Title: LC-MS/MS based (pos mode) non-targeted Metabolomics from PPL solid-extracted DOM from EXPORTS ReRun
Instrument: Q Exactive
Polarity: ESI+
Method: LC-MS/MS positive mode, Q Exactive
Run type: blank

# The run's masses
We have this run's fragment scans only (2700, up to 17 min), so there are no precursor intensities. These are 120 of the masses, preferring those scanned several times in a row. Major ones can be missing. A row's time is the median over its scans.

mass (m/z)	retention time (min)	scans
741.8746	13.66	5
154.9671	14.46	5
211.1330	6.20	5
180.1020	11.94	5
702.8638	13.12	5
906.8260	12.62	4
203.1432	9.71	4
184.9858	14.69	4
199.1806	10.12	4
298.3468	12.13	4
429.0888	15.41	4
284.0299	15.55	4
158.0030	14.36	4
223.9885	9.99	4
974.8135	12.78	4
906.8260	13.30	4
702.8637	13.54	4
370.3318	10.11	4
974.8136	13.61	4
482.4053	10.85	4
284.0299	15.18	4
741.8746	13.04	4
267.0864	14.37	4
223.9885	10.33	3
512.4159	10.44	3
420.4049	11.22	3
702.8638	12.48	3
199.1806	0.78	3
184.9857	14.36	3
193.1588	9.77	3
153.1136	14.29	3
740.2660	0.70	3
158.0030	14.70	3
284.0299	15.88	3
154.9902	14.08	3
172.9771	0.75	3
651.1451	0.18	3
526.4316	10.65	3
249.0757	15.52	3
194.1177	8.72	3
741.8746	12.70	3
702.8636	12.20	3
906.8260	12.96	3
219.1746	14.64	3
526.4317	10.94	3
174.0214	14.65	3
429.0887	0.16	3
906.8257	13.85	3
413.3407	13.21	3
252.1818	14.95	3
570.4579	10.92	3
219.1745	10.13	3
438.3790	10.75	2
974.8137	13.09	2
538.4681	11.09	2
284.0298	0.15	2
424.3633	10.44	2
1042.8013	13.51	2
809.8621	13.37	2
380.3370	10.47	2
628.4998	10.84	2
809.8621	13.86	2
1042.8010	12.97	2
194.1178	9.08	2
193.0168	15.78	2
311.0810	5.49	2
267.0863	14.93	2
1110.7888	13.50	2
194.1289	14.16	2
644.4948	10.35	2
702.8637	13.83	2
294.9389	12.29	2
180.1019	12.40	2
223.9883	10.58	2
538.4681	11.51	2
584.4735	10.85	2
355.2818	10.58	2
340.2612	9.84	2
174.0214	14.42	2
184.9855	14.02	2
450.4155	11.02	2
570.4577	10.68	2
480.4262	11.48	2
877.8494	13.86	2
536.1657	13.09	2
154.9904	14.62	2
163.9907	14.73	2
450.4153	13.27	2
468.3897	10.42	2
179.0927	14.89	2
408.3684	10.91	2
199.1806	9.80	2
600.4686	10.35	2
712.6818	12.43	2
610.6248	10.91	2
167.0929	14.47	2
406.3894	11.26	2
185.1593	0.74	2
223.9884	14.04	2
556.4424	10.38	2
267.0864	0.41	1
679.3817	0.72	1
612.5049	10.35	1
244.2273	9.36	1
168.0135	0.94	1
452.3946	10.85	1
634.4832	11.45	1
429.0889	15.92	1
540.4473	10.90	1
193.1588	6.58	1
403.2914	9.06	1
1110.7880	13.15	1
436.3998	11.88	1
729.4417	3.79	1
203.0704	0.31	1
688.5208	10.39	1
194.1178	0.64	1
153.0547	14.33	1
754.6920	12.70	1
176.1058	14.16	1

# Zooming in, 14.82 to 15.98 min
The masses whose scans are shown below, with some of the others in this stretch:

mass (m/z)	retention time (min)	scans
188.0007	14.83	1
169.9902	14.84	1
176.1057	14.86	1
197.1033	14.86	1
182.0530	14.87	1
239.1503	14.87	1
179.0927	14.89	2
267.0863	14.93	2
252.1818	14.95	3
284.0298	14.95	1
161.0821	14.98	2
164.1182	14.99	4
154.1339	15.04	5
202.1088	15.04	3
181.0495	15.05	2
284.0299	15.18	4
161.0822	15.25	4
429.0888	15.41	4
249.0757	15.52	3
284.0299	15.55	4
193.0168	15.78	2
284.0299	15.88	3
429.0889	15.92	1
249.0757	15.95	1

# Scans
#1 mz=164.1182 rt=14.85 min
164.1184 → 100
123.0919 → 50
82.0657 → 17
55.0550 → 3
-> Composition C9H14N3+; not identified further. (p = 1.00).
Peak assignments: 55.0550 C4H7+ | 82.0657 C5H8N+ (loss of C4H6N2) | 123.0919 C7H11N2+ (loss of C2H3N) | 164.1184 C9H14N3+ precursor

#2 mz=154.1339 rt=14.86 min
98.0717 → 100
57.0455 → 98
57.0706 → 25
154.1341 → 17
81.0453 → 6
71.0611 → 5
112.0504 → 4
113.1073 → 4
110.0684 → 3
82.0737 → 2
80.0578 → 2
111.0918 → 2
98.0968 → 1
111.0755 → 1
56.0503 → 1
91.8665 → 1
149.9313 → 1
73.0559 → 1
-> Ion C8H16N3+, likely [M+H]+ of C8H15N3; structure open. (p = 0.94).
Peak assignments: 57.0455 C2H5N2+ (loss of C6H11N) | 57.0706 C4H9+ (loss of C4H7N3) | 71.0611 C3H7N2+ (loss of C5H9N) | 81.0453 C4H5N2+ (loss of C4H11N) | 98.0717 C4H8N3+ (loss of C4H8) | 154.1341 C8H16N3+ precursor

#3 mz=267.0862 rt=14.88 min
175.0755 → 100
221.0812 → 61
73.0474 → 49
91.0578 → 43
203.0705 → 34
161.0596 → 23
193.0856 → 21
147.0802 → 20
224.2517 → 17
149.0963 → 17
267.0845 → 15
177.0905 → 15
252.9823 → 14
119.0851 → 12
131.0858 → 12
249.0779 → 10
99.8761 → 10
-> Ion C13H15O6+, likely [M+H]+ of C13H14O6; structure open. (p = 0.94).
Ranked candidates for C13H14O6 [M+H]+: CC1=CC(C2CC(=O)OC2O)CC2C(=O)OC(=O)C12: 0.12 | CC1CC2(CC(=O)OC(=O)C2)CC2C(=O)OC(=O)C12: 0.04 | something else: 0.84
Peak assignments: 119.0851 C9H11+ | 131.0858 C10H11+ | 147.0802 C10H11O+ | 149.0963 C10H13O+ | 161.0596 C10H9O2+ | 175.0755 C11H11O2+ (loss of C2H4O4) | 193.0856 C11H13O3+ (loss of C2H2O3) | 203.0705 C12H11O3+ (loss of CH2O2 + H2O) | 221.0812 C12H13O4+ (loss of CH2O2) | 267.0845 C13H15O6+ precursor

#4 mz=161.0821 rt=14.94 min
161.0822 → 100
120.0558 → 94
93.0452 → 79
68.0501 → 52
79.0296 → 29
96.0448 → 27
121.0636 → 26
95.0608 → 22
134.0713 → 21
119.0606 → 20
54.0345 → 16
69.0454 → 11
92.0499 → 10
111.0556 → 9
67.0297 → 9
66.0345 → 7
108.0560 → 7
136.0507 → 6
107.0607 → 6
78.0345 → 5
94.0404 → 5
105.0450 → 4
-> Composition C8H9N4+; not identified further. (p = 1.00).
Peak assignments: 54.0345 C3H4N+ | 66.0345 C4H4N+ (loss of C4H5N3) | 67.0297 C3H3N2+ (loss of C5H6N2) | 68.0501 C4H6N+ (loss of C4H3N3) | 69.0454 C3H5N2+ (loss of C5H4N2) | 78.0345 C5H4N+ (loss of C3H5N3) | 79.0296 C4H3N2+ (loss of C4H6N2) | 92.0499 C6H6N+ (loss of C2H3N3) | 93.0452 C5H5N2+ (loss of C3H4N2) | 94.0404 C4H4N3+ (loss of C4H5N) | 95.0608 C5H7N2+ (loss of C3H2N2) | 105.0450 C6H5N2+ (loss of C2H4N2) | 107.0607 C6H7N2+ (loss of C2H2N2) | 108.0560 C5H6N3+ (loss of C3H3N) | 119.0606 C7H7N2+ (loss of CH2N2) | 120.0558 C6H6N3+ (loss of C2H3N) | 121.0636 C6H7N3+• | 134.0713 C7H8N3+ (loss of HCN) | 161.0822 C8H9N4+ precursor

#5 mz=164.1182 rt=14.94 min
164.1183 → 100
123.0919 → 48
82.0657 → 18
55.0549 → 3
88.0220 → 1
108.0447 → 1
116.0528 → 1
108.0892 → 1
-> Composition C9H14N3+; not identified further. (p = 1.00).
Peak assignments: 55.0549 C4H7+ | 82.0657 C5H8N+ (loss of C4H6N2) | 123.0919 C7H11N2+ (loss of C2H3N) | 164.1183 C9H14N3+ precursor

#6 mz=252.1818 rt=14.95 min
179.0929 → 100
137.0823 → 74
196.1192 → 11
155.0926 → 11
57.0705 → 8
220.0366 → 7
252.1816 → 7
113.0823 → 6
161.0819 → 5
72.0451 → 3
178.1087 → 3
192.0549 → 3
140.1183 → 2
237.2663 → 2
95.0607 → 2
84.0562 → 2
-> Ion C12H22N5O+, likely [M+H]+ of C12H21N5O; structure open. (p = 0.96).
Peak assignments: 57.0705 C4H9+ | 113.0823 C4H9N4+ | 137.0823 C6H9N4+ | 155.0926 C6H11N4O+ (loss of C6H11N) | 179.0929 C8H11N4O+ (loss of C4H11N) | 196.1192 C8H14N5O+ (loss of C4H8) | 252.1816 C12H22N5O+ precursor

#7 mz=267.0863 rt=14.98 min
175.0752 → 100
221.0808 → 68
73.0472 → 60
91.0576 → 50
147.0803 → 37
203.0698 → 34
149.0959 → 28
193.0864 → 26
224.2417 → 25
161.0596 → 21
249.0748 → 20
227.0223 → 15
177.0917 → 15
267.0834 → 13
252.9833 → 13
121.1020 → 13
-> Ion C13H15O6+, likely [M+H]+ of C13H14O6; structure open. (p = 0.93).
Ranked candidates for C13H14O6 [M+H]+: CC1=CC(C2CC(=O)OC2O)CC2C(=O)OC(=O)C12: 0.12 | CC1CC2(CC(=O)OC(=O)C2)CC2C(=O)OC(=O)C12: 0.04 | something else: 0.84
Peak assignments: 121.1020 C9H13+ | 147.0803 C10H11O+ | 149.0959 C10H13O+ | 161.0596 C10H9O2+ | 175.0752 C11H11O2+ (loss of C2H4O4) | 177.0917 C11H13O2+ (loss of C2H2O4) | 193.0864 C11H13O3+ (loss of C2H2O3) | 221.0808 C12H13O4+ (loss of CH2O2)

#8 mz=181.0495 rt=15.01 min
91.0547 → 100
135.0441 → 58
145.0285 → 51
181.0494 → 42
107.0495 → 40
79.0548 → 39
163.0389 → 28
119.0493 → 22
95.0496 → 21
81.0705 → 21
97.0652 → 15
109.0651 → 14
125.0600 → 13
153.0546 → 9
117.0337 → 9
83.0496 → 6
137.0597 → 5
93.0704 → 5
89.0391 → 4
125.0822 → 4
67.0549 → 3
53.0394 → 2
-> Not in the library, but it fragments like Cantharidin (CC12C(=O)OC(=O)C1(C)C1CCC2O1) offset by -16.0313 = -CH4. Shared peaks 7, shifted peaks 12. Formula C9H8O4, [M+H]+. Treat the relationship as a lead only.
Peak assignments: 67.0549 C5H7+ | 79.0548 C6H7+ | 81.0705 C6H9+ (loss of C3O4) | 83.0496 C5H7O+ (loss of C4H2O3) | 89.0391 C7H5+ (loss of C2H4O4) | 91.0547 C7H7+ (loss of C2H2O4) | 93.0704 C7H9+ (loss of C2O4) | 95.0496 C6H7O+ (loss of C3H2O3) | 107.0495 C7H7O+ (loss of C2H2O3) | 109.0651 C7H9O+ (loss of C2O3) | 117.0337 C8H5O+ (loss of CH2O2 + H2O) | 125.0600 C7H9O2+ (loss of C2O2) | 135.0441 C8H7O2+ (loss of CH2O2) | 137.0597 C8H9O2+ (loss of CO2) | 153.0546 C8H9O3+ (loss of CO) | 163.0389 C9H7O3+ (loss of H2O) | 181.0494 C9H9O4+ precursor

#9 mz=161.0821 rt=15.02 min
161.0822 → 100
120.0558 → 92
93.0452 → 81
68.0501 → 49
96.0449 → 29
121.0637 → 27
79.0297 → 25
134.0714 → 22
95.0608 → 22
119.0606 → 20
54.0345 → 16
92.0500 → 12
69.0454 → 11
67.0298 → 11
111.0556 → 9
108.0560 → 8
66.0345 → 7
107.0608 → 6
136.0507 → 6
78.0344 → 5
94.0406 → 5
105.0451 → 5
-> Composition C8H9N4+; not identified further. (p = 1.00).
Peak assignments: 54.0345 C3H4N+ | 66.0345 C4H4N+ (loss of C4H5N3) | 67.0298 C3H3N2+ (loss of C5H6N2) | 68.0501 C4H6N+ (loss of C4H3N3) | 69.0454 C3H5N2+ (loss of C5H4N2) | 78.0344 C5H4N+ (loss of C3H5N3) | 79.0297 C4H3N2+ (loss of C4H6N2) | 92.0500 C6H6N+ (loss of C2H3N3) | 93.0452 C5H5N2+ (loss of C3H4N2) | 94.0406 C4H4N3+ (loss of C4H5N) | 95.0608 C5H7N2+ (loss of C3H2N2) | 105.0451 C6H5N2+ (loss of C2H4N2) | 107.0608 C6H7N2+ (loss of C2H2N2) | 108.0560 C5H6N3+ (loss of C3H3N) | 119.0606 C7H7N2+ (loss of CH2N2) | 120.0558 C6H6N3+ (loss of C2H3N) | 121.0637 C6H7N3+• | 134.0714 C7H8N3+ (loss of HCN) | 161.0822 C8H9N4+ precursor

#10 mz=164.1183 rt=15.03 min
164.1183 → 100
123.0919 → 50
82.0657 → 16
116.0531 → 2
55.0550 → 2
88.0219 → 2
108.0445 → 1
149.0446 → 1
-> Composition C9H14N3+; not identified further. (p = 1.00).
Peak assignments: 82.0657 C5H8N+ (loss of C4H6N2) | 123.0919 C7H11N2+ (loss of C2H3N) | 164.1183 C9H14N3+ precursor

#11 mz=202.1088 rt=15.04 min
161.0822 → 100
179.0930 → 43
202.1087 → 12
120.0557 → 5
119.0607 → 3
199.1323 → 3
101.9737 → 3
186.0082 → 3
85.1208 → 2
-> Composition C10H12N5+; not identified further. (p = 0.99).
Peak assignments: 120.0557 C6H6N3+ (loss of C4H6N2) | 161.0822 C8H9N4+ (loss of C2H3N) | 202.1087 C10H12N5+ precursor

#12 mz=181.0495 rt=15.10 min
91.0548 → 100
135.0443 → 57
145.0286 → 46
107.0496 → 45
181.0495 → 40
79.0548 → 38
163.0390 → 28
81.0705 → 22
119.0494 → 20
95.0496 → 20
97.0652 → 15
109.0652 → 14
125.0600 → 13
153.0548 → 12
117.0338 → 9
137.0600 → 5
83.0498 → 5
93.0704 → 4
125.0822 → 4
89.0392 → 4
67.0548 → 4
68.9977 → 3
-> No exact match. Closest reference: Cantharidin, CC12C(=O)OC(=O)C1(C)C1CCC2O1 ([M+H]+ 197.0808), shifted by -16.0313 (-CH4). (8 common, 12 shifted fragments) Formula C9H8O4, [M+H]+. The formula is firmer than the structure.
Peak assignments: 67.0548 C5H7+ | 68.9977 C3HO2+ | 79.0548 C6H7+ | 81.0705 C6H9+ (loss of C3O4) | 83.0498 C5H7O+ (loss of C4H2O3) | 89.0392 C7H5+ (loss of C2H4O4) | 91.0548 C7H7+ (loss of C2H2O4) | 93.0704 C7H9+ (loss of C2O4) | 95.0496 C6H7O+ (loss of C3H2O3) | 107.0496 C7H7O+ (loss of C2H2O3) | 109.0652 C7H9O+ (loss of C2O3) | 117.0338 C8H5O+ (loss of CH2O2 + H2O) | 125.0600 C7H9O2+ (loss of C2O2) | 135.0443 C8H7O2+ (loss of CH2O2) | 137.0600 C8H9O2+ (loss of CO2) | 153.0548 C8H9O3+ (loss of CO) | 163.0390 C9H7O3+ (loss of H2O) | 181.0495 C9H9O4+ precursor

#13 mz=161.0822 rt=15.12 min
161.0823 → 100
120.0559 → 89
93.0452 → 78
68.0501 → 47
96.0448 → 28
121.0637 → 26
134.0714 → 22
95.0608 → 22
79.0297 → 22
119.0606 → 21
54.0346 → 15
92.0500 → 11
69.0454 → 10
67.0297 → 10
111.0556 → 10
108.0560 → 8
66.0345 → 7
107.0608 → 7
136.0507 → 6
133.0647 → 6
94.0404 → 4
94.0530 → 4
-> Composition C8H9N4+; not identified further. (p = 1.00).
Peak assignments: 54.0346 C3H4N+ | 66.0345 C4H4N+ (loss of C4H5N3) | 67.0297 C3H3N2+ (loss of C5H6N2) | 68.0501 C4H6N+ (loss of C4H3N3) | 69.0454 C3H5N2+ (loss of C5H4N2) | 79.0297 C4H3N2+ (loss of C4H6N2) | 92.0500 C6H6N+ (loss of C2H3N3) | 93.0452 C5H5N2+ (loss of C3H4N2) | 94.0404 C4H4N3+ (loss of C4H5N) | 95.0608 C5H7N2+ (loss of C3H2N2) | 107.0608 C6H7N2+ (loss of C2H2N2) | 108.0560 C5H6N3+ (loss of C3H3N) | 119.0606 C7H7N2+ (loss of CH2N2) | 120.0559 C6H6N3+ (loss of C2H3N) | 121.0637 C6H7N3+• | 134.0714 C7H8N3+ (loss of HCN) | 161.0823 C8H9N4+ precursor

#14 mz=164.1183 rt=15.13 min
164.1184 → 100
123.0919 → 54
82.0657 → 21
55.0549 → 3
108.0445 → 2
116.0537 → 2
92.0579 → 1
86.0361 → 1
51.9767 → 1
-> Composition C9H14N3+; not identified further. (p = 1.00).
Peak assignments: 55.0549 C4H7+ | 82.0657 C5H8N+ (loss of C4H6N2) | 123.0919 C7H11N2+ (loss of C2H3N) | 164.1184 C9H14N3+ precursor

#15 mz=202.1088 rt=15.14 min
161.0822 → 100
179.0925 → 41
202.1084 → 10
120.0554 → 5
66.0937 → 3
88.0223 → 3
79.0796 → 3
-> Composition C10H12N5+; not identified further. (p = 0.99).
Peak assignments: 120.0554 C6H6N3+ (loss of C4H6N2) | 161.0822 C8H9N4+ (loss of C2H3N) | 202.1084 C10H12N5+ precursor

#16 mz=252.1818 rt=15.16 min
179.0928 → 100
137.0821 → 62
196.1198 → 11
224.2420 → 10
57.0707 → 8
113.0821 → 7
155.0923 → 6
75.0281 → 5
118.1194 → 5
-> Ion C12H22N5O+, likely [M+H]+ of C12H21N5O; structure open. (p = 0.94).
Peak assignments: 57.0707 C4H9+ | 113.0821 C4H9N4+ | 137.0821 C6H9N4+ | 155.0923 C6H11N4O+ (loss of C6H11N) | 179.0928 C8H11N4O+ (loss of C4H11N) | 196.1198 C8H14N5O+ (loss of C4H8)

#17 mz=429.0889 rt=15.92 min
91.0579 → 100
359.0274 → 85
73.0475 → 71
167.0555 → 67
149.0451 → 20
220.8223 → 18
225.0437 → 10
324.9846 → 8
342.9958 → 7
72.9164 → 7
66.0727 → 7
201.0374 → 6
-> Reads as siloxane background ion. (p = 0.95)

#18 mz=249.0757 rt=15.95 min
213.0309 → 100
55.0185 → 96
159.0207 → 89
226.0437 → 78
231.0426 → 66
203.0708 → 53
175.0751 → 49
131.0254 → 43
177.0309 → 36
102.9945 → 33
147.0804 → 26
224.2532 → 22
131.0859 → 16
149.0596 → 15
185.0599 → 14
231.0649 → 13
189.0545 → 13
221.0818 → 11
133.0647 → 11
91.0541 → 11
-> Tentative composition C13H13O5+. Much of the strong signal is not assigned to this ion.

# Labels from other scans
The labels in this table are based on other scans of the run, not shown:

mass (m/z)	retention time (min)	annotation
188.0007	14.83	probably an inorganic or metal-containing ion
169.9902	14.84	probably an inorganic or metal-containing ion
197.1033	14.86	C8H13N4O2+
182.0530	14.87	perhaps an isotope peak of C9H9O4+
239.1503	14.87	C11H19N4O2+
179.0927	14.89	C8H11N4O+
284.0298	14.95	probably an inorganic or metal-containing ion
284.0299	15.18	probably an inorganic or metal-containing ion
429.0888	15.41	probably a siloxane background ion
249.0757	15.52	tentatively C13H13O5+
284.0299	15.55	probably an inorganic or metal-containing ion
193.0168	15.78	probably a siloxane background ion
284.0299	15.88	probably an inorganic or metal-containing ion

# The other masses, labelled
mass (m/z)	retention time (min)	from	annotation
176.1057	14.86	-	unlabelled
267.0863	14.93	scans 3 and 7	probably C13H14O6 [M+H]+
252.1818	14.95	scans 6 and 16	probably C12H21N5O [M+H]+
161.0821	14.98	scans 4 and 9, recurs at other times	C8H9N4+ (perhaps background, or a peak's tail)
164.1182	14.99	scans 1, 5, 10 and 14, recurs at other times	C9H14N3+ (perhaps background, or a peak's tail)
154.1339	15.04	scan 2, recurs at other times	probably C8H15N3 [M+H]+ (perhaps background, or a peak's tail)
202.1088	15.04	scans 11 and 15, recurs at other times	C10H12N5+ (perhaps background, or a peak's tail)
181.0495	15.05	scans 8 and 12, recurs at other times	probably C9H8O4 [M+H]+ (perhaps background, or a peak's tail)
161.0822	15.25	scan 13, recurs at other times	C8H9N4+ (perhaps background, or a peak's tail)
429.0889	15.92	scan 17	probably a siloxane background ion
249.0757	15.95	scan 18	tentatively C13H13O5+ (the spectrum may be mixed)